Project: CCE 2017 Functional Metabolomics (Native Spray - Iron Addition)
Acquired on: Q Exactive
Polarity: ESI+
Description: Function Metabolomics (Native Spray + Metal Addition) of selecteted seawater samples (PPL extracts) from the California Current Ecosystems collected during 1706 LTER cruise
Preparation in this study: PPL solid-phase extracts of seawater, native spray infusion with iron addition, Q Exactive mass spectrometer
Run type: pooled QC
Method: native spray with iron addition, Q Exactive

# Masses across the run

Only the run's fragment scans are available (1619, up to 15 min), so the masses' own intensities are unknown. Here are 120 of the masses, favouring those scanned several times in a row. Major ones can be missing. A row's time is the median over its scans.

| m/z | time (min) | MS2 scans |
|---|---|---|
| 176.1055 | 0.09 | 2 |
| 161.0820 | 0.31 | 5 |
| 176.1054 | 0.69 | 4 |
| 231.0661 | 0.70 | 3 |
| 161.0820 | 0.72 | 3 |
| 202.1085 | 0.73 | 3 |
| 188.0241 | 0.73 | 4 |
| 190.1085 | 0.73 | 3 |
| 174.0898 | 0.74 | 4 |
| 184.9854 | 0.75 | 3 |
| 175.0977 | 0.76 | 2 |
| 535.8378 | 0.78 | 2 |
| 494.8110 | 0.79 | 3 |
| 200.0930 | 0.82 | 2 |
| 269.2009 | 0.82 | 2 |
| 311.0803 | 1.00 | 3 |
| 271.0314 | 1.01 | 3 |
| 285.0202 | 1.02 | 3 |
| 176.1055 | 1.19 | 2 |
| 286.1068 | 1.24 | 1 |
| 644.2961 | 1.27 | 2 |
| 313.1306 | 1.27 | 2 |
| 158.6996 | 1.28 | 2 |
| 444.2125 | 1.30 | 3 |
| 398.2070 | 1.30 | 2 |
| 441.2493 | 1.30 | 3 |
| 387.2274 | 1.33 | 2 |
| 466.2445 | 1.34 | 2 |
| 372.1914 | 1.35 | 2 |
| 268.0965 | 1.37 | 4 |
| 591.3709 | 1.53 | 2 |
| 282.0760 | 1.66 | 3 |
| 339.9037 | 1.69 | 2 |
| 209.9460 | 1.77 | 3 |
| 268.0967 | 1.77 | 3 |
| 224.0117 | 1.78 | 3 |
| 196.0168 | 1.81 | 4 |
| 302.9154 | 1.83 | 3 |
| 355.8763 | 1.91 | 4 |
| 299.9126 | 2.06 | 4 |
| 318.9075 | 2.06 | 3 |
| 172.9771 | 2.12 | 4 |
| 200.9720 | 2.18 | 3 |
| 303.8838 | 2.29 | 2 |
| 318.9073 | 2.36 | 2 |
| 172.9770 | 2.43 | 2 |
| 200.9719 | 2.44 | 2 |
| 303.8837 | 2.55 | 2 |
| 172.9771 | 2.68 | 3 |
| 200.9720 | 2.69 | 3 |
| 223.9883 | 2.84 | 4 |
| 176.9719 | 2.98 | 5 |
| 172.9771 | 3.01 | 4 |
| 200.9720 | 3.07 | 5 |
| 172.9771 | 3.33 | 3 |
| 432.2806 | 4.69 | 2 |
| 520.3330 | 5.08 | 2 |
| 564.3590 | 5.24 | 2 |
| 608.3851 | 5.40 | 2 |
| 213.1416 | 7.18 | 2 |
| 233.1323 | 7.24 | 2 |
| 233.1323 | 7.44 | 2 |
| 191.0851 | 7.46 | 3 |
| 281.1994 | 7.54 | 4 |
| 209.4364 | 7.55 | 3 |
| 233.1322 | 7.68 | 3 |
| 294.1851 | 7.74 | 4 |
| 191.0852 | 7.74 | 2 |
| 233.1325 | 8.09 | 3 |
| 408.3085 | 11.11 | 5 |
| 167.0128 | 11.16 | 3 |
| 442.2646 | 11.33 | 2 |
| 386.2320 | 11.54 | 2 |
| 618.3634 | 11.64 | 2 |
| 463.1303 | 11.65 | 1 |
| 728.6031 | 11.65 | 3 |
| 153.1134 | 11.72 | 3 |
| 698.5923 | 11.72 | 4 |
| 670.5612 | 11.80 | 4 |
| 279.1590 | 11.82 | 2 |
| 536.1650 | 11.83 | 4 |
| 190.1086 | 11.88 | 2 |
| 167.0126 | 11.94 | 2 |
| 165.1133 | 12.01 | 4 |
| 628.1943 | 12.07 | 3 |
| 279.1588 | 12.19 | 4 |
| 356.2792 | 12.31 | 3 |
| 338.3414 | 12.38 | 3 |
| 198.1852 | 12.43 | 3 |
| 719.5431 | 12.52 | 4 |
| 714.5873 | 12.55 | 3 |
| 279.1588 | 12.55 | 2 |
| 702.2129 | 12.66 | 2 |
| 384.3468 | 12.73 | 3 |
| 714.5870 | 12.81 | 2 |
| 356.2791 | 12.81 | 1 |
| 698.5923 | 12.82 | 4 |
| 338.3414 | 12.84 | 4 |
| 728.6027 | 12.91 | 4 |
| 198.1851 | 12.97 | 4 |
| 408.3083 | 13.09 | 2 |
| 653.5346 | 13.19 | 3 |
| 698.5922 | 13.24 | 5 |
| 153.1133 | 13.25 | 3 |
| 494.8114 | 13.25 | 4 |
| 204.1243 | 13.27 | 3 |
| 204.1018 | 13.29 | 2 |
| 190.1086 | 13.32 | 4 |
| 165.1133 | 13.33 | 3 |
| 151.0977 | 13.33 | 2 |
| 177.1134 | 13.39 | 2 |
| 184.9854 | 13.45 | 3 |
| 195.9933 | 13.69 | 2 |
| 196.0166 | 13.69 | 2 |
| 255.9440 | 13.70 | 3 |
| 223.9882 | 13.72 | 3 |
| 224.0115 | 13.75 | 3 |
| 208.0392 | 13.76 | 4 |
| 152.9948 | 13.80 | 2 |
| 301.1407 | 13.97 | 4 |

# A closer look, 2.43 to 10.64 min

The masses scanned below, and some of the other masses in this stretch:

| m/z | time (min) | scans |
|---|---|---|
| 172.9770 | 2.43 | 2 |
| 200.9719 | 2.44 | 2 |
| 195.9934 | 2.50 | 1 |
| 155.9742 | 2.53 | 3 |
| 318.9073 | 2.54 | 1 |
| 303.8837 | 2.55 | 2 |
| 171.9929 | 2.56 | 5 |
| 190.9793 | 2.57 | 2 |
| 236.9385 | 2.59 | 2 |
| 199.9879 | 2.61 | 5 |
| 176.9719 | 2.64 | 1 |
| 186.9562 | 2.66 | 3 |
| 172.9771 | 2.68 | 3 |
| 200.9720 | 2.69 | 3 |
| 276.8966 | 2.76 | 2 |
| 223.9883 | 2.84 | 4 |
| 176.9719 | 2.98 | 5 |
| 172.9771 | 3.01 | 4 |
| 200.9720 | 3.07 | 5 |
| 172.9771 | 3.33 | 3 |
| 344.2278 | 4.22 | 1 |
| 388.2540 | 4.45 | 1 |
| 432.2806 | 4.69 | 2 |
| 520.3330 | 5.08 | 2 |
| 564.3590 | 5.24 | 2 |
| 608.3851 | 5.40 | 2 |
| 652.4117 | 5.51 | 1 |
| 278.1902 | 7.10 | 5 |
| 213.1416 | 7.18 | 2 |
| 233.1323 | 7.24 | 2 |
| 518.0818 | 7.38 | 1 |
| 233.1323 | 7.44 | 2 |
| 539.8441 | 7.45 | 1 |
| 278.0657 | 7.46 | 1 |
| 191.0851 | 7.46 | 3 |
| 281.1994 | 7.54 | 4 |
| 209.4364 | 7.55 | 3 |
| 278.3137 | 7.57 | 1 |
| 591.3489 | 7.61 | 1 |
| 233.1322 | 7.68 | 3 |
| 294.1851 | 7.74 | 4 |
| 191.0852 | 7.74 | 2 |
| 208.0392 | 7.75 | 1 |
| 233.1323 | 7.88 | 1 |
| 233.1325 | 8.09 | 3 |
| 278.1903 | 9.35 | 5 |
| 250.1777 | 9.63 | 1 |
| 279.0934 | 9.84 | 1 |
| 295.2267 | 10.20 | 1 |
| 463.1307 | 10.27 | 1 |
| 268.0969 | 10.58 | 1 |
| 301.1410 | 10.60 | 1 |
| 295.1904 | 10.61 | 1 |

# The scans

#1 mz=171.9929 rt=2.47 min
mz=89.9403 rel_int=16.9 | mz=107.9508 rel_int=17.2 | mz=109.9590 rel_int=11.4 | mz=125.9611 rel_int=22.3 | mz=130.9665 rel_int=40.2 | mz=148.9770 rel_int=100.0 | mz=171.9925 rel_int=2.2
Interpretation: Likely inorganic or metal-containing ion.

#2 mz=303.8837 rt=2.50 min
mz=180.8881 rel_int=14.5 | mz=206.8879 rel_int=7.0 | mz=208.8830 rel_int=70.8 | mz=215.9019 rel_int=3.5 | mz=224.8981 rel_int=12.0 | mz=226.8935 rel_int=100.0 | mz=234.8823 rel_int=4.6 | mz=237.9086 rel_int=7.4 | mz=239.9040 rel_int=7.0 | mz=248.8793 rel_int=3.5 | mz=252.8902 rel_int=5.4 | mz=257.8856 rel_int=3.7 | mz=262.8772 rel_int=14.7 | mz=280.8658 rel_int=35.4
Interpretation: Likely inorganic or metal-containing ion.

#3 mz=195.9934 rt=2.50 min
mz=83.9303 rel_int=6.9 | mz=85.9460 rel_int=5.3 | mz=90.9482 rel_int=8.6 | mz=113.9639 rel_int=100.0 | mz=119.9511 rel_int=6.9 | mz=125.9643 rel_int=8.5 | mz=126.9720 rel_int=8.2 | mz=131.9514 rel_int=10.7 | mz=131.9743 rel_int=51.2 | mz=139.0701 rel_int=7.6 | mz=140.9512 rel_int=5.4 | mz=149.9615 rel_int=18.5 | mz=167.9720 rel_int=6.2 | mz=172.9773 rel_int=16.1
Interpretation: Likely inorganic or metal-containing ion.

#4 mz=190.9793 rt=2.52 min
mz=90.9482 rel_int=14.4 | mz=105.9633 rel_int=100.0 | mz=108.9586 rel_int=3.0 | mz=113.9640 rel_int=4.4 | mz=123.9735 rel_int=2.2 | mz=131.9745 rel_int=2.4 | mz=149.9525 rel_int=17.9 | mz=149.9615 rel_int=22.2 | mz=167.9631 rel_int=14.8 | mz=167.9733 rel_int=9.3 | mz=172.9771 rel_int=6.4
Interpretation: Likely inorganic or metal-containing ion.

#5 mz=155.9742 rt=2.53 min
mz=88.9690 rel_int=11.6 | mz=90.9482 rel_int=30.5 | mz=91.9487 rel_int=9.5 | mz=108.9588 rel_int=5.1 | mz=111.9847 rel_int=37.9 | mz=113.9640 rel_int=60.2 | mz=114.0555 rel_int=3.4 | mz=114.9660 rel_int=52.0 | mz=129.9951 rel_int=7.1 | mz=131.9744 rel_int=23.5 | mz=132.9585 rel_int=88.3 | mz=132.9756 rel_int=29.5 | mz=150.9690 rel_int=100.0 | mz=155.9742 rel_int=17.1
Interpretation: Likely inorganic or metal-containing ion.

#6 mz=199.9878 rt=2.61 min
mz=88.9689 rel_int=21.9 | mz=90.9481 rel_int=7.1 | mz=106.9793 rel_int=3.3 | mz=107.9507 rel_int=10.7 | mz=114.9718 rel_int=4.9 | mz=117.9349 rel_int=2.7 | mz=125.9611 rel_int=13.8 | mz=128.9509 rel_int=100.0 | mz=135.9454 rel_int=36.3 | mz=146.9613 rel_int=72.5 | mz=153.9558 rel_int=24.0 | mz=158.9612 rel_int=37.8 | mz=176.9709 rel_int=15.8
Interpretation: Likely inorganic or metal-containing ion.

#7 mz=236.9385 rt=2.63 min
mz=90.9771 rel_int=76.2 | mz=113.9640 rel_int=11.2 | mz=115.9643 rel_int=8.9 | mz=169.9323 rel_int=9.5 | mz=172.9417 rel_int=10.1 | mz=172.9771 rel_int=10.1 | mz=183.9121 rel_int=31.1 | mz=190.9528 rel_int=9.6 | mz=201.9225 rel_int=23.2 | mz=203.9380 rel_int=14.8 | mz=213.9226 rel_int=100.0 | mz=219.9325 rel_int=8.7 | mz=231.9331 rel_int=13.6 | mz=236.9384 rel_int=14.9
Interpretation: Likely inorganic or metal-containing ion.

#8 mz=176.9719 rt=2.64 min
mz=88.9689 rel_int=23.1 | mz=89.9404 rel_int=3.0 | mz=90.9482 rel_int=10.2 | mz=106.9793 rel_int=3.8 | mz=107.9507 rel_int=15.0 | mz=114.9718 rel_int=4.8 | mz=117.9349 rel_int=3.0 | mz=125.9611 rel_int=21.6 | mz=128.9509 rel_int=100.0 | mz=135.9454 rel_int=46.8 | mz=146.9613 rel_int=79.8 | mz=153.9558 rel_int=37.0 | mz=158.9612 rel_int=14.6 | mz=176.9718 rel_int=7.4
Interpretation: Likely inorganic or metal-containing ion.

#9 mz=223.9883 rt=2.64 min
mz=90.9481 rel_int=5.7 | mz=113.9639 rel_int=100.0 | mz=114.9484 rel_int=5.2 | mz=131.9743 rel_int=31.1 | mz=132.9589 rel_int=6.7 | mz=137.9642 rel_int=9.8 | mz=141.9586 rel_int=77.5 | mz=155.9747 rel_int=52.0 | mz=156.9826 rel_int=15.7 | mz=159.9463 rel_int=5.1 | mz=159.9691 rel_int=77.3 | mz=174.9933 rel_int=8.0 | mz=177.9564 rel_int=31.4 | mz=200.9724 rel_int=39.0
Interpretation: Likely inorganic or metal-containing ion.

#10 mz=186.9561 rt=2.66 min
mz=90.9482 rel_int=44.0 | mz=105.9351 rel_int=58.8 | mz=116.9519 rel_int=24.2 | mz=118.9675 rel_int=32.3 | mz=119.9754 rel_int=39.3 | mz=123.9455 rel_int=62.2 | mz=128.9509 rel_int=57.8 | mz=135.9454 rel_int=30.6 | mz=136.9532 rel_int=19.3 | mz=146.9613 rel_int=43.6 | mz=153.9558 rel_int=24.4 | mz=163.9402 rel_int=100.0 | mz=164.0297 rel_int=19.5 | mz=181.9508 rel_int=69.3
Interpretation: Likely inorganic or metal-containing ion.

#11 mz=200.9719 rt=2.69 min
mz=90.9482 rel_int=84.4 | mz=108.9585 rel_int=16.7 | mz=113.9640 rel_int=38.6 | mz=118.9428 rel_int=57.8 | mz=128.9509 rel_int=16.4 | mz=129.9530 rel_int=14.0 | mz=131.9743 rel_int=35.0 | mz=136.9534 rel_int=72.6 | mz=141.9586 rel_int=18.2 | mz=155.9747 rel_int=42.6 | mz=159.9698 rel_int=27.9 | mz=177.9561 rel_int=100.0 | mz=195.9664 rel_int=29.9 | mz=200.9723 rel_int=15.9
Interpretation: Likely inorganic or metal-containing ion.

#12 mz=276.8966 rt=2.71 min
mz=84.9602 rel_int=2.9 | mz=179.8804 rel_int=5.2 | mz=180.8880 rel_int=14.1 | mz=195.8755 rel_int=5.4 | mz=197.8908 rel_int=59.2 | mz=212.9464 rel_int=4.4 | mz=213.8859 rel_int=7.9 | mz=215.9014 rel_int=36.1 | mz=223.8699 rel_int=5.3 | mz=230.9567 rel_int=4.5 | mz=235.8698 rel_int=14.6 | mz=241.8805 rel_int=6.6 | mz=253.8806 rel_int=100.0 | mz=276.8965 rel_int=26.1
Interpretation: Likely inorganic or metal-containing ion.

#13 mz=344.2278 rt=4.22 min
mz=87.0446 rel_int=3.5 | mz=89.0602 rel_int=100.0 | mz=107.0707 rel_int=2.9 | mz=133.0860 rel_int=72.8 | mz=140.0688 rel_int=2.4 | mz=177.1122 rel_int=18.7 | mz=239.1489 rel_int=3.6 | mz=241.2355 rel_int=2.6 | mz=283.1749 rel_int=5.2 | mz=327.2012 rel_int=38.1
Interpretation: [M+NH4]+ of C14H30O8: heptaethylene glycol, OCCOCCOCCOCCOCCOCCOCCO. Class: Organooxygen compounds.
Peak assignments: 327.2012 = C14H31O8+ | 283.1749 = C12H27O7+ (*OCCOCCOCCOCCOCCOCCO) | 177.1122 = C8H17O4+ (*CCOCCOCCOCCO) | 133.0860 = C6H13O3+ (*CCOCCOCCO) | 89.0602 = C4H9O2+ (*CCOCCO)
Candidates for C14H30O8 [M+NH4]+, with the chance of each: heptaethylene glycol, OCCOCCOCCOCCOCCOCCOCCO 0.96 | something else 0.04

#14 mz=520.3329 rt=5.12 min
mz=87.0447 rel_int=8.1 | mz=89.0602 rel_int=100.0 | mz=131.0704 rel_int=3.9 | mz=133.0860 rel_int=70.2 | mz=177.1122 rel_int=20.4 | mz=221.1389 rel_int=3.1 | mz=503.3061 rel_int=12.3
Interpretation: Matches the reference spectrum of undecaethylene glycol. Formula C22H46O12, ion [M+NH4]+, structure OCCOCCOCCOCCOCCOCCOCCOCCOCCOCCOCCO. Isomers are not excluded.
Peak assignments: 503.3061 = C22H47O12+ | 221.1389 = C10H21O5+ (*CCOCCOCCOCCOCCO) | 177.1122 = C8H17O4+ (*CCOCCOCCOCCO) | 133.0860 = C6H13O3+ (*CCOCCOCCO) | 131.0704 = C6H11O3+ | 89.0602 = C4H9O2+ (*CCOCCO) | 87.0447 = C4H7O2+

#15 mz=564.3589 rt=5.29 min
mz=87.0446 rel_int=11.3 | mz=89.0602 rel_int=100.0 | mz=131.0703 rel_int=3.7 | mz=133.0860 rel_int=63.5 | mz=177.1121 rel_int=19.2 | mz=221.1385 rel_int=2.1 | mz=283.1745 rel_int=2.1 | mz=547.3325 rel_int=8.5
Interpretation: [M+NH4]+, C24H50O13, OCCOCCOCCOCCOCCOCCOCCOCCOCCOCCOCCOCCO, dodecaethylene glycol [level 2] Isomers are not excluded.
Peak assignments: 547.3325 = C24H51O13+ | 221.1385 = C10H21O5+ (*CCOCCOCCOCCOCCO) | 177.1121 = C8H17O4+ (*CCOCCOCCOCCO) | 133.0860 = C6H13O3+ (*CCOCCOCCO) | 131.0703 = C6H11O3+ | 89.0602 = C4H9O2+ (*CCOCCO) | 87.0446 = C4H7O2+

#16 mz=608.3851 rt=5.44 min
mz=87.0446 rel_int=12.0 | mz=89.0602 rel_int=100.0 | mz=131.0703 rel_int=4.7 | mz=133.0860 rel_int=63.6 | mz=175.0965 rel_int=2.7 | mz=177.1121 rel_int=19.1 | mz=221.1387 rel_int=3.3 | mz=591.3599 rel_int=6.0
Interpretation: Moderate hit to HO-PEG13-OH, OCCOCCOCCOCCOCCOCCOCCOCCOCCOCCOCCOCCOCCO; C26H54O14 as [M+NH4]+. The formula is firmer than the structure.
Peak assignments: 221.1387 = C10H21O5+ | 177.1121 = C8H17O4+ | 133.0860 = C6H13O3+ | 89.0602 = C4H9O2+ | 87.0446 = C4H7O2+

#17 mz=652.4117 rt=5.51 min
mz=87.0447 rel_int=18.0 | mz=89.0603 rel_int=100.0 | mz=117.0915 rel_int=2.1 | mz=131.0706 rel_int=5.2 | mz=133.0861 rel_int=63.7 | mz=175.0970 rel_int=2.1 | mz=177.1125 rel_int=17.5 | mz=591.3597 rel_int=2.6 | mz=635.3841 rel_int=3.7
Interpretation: [M+NH4]+ of C28H58O15. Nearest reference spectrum HO-PEG14-OH, OCCOCCOCCOCCOCCOCCOCCOCCOCCOCCOCCOCCOCCOCCO; the fit is partial, so an isomer is as likely.
Peak assignments: 177.1125 = C8H17O4+ | 175.0970 = C8H15O4+ | 133.0861 = C6H13O3+ | 131.0706 = C6H11O3+ | 117.0915 = C6H13O2+ | 89.0603 = C4H9O2+ | 87.0447 = C4H7O2+

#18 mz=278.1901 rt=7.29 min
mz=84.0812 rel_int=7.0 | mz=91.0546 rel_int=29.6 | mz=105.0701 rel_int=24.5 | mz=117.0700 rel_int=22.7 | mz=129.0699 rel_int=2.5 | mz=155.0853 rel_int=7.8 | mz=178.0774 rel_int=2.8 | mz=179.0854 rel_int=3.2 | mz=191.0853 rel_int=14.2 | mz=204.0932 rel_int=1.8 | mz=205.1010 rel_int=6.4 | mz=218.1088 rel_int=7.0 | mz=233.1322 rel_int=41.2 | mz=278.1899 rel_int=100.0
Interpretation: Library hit: Amitriptyline; C20H23N; [M+H]+; CN(C)CCC=C1c2ccccc2CCc2ccccc21. Class: Benzenoids > Dibenzocycloheptenes.
Peak assignments: 278.1899 = precursor | 233.1322 = C18H17+ | 218.1088 = C17H14+• | 205.1010 = C16H13+ (*C=C1c2ccccc2CCc2ccccc21) | 191.0853 = C15H11+ | 179.0854 = C14H11+ | 155.0853 = C12H11+ | 129.0699 = C10H9+ | 117.0700 = C9H9+ | 105.0701 = C8H9+ | 91.0546 = C7H7+ benzyl/tropylium | 84.0812 = C5H10N+

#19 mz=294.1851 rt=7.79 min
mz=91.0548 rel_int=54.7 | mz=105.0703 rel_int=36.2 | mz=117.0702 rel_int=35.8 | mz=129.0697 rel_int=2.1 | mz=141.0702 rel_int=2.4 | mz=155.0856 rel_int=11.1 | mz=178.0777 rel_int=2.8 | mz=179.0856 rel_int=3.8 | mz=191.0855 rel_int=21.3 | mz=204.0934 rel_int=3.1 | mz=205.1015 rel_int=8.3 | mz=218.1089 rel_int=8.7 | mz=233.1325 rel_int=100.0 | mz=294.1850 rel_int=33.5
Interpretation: The ion is C20H24NO+. Class: Dibenzocycloheptenes.
Peak assignments: 294.1850 = precursor | 233.1325 = C18H17+ | 205.1015 = C16H13+ | 191.0855 = C15H11+ | 155.0856 = C12H11+ | 117.0702 = C9H9+ | 105.0703 = C8H9+ | 91.0548 = C7H7+

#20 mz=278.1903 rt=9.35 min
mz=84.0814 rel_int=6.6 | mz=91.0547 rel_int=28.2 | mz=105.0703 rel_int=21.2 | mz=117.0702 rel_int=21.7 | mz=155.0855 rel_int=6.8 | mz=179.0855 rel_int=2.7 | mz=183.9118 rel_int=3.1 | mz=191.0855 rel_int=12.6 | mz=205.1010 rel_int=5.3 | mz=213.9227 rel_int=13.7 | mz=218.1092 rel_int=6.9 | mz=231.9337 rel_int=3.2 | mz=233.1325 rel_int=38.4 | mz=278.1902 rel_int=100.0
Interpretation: The ion is C20H24N+. Class: Dibenzocycloheptenes.
Peak assignments: 278.1902 = precursor | 233.1325 = C18H17+ | 218.1092 = C17H14+• | 205.1010 = C16H13+ | 191.0855 = C15H11+ | 179.0855 = C14H11+ | 155.0855 = C12H11+ | 117.0702 = C9H9+ | 105.0703 = C8H9+ | 91.0547 = C7H7+ | 84.0814 = C5H10N+

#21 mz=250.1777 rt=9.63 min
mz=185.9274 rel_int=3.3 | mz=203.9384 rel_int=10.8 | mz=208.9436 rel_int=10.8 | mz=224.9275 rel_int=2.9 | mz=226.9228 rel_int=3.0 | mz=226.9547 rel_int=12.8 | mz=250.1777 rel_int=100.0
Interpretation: Likely inorganic or metal-containing ion.

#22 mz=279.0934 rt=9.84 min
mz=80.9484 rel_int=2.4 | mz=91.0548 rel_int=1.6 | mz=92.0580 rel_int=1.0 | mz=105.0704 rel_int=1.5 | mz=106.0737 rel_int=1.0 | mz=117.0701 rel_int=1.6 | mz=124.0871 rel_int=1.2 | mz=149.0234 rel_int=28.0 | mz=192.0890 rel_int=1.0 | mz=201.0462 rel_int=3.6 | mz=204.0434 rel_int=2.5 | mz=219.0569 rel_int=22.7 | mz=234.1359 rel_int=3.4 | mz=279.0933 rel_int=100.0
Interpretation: The ion is C18H16OP+.

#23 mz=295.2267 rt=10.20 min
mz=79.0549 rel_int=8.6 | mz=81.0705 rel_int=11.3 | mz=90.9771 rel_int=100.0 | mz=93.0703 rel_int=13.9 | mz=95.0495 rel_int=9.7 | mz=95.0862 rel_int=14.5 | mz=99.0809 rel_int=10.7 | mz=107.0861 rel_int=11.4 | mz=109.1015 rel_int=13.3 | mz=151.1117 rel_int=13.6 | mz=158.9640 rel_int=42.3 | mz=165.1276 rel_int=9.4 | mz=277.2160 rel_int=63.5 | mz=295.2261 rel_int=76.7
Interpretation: Likely formula C18H30O3 ([M+H]+, ion C18H31O3+).
Peak assignments: 295.2261 = precursor | 277.2160 = C18H29O2+ | 165.1276 = C11H17O+ | 151.1117 = C10H15O+ | 109.1015 = C8H13+ | 107.0861 = C8H11+ | 99.0809 = C6H11O+ | 95.0862 = C7H11+ | 95.0495 = C6H7O+ | 93.0703 = C7H9+ | 81.0705 = C6H9+ | 79.0549 = C6H7+

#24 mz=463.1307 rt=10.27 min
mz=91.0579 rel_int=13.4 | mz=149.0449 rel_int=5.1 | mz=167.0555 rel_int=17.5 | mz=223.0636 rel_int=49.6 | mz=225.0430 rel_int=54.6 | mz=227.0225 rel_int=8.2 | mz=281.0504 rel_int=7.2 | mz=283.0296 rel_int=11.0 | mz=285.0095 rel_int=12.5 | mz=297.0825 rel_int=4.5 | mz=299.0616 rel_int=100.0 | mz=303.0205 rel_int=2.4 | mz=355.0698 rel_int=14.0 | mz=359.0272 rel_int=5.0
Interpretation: Likely siloxane background ion.

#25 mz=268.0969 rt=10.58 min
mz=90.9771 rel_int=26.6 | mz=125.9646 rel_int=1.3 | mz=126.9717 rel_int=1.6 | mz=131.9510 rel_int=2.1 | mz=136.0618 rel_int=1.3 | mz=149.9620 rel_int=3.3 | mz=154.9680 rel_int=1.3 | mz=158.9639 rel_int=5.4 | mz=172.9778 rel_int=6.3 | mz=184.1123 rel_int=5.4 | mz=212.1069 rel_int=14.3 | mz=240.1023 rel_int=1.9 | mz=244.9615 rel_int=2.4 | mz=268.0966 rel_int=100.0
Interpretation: The ion is C16H14NO3+. This scan alone may not settle the call.

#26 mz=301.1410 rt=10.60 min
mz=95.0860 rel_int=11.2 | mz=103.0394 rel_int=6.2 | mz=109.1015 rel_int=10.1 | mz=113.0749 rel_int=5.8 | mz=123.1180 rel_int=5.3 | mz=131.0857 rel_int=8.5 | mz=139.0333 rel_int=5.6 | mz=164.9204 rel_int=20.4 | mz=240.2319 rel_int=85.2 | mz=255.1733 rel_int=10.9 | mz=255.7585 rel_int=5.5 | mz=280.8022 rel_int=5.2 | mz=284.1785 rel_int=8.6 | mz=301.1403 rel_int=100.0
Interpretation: Tentative composition C16H22NaO4+. The call may need more than this one scan.

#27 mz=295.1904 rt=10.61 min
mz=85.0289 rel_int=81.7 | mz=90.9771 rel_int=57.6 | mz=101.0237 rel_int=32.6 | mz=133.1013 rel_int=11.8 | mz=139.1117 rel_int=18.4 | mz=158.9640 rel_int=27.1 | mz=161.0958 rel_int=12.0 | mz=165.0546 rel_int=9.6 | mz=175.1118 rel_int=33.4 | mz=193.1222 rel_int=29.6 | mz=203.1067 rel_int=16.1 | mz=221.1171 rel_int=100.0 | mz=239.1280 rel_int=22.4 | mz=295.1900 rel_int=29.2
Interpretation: The ion is C17H27O4+.
Peak assignments: 295.1900 = precursor | 239.1280 = C13H19O4+ | 221.1171 = C13H17O3+ | 193.1222 = C12H17O2+ | 175.1118 = C12H15O+ | 165.0546 = C9H9O3+ | 161.0958 = C11H13O+ | 139.1117 = C9H15O+ | 133.1013 = C10H13+ | 101.0237 = C4H5O3+ | 85.0289 = C4H5O2+

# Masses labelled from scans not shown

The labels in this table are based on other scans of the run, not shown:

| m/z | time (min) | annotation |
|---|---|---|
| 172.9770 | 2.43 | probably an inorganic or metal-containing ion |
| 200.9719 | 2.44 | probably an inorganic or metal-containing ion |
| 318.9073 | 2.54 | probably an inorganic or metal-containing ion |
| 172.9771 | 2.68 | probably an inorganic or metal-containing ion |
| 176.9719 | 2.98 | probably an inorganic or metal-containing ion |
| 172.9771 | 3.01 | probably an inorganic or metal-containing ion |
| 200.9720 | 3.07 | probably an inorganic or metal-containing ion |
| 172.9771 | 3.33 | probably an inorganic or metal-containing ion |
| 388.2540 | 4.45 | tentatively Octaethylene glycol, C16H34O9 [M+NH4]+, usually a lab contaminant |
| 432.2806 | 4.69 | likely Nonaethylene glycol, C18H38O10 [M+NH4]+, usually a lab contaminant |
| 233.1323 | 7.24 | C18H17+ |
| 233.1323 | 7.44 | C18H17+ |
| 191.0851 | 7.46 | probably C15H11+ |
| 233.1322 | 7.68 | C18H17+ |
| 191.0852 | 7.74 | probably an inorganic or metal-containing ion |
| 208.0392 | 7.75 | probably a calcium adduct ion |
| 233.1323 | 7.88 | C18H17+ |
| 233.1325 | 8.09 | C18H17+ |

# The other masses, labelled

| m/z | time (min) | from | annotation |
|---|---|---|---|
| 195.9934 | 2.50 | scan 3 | probably an inorganic or metal-containing ion |
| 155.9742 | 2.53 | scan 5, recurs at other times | probably an inorganic or metal-containing ion (perhaps background, or a peak's tail) |
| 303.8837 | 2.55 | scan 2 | probably an inorganic or metal-containing ion |
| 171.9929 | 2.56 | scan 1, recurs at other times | probably an inorganic or metal-containing ion (perhaps background, or a peak's tail) |
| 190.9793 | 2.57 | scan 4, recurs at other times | probably an inorganic or metal-containing ion (perhaps background, or a peak's tail) |
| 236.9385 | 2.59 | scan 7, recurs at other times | probably an inorganic or metal-containing ion (perhaps background, or a peak's tail) |
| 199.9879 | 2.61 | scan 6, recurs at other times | probably an inorganic or metal-containing ion (perhaps background, or a peak's tail) |
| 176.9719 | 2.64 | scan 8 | probably an inorganic or metal-containing ion |
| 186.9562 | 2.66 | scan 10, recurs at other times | probably an inorganic or metal-containing ion (perhaps background, or a peak's tail) |
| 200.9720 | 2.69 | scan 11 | probably an inorganic or metal-containing ion |
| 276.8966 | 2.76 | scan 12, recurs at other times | probably an inorganic or metal-containing ion (perhaps background, or a peak's tail) |
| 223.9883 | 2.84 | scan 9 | probably an inorganic or metal-containing ion |
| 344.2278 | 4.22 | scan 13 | heptaethylene glycol, C14H30O8 [M+NH4]+, usually a lab contaminant |
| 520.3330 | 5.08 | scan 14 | putatively undecaethylene glycol, C22H46O12 [M+NH4]+, usually a lab contaminant |
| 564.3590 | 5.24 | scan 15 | putatively dodecaethylene glycol, C24H50O13 [M+NH4]+, usually a lab contaminant |
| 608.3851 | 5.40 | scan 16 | tentatively HO-PEG13-OH or an isomer, C26H54O14 [M+NH4]+, usually a lab contaminant |
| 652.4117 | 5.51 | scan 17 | tentatively HO-PEG14-OH or an isomer, C28H58O15 [M+NH4]+, usually a lab contaminant |
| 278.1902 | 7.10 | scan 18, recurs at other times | putatively Amitriptyline, C20H23N [M+H]+ (perhaps background, or a peak's tail) |
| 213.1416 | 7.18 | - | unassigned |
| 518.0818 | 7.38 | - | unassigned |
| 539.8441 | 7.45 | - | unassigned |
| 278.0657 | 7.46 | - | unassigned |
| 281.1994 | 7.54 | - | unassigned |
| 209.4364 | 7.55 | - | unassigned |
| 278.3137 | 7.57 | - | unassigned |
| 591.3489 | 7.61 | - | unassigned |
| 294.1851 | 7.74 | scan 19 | C20H24NO+ |
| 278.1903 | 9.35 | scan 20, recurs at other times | C20H24N+ (perhaps background, or a peak's tail) |
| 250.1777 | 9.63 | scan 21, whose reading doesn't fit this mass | unassigned |
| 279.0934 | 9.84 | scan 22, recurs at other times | probably C18H16OP+ (perhaps background, or a peak's tail) |
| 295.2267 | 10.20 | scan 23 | probably C18H30O3 [M+H]+ |
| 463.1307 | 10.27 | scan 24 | probably a siloxane background ion |
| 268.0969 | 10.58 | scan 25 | probably C16H14NO3+ |
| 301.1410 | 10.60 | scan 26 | tentatively C16H22NaO4+ |
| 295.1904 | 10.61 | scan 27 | C17H27O4+ |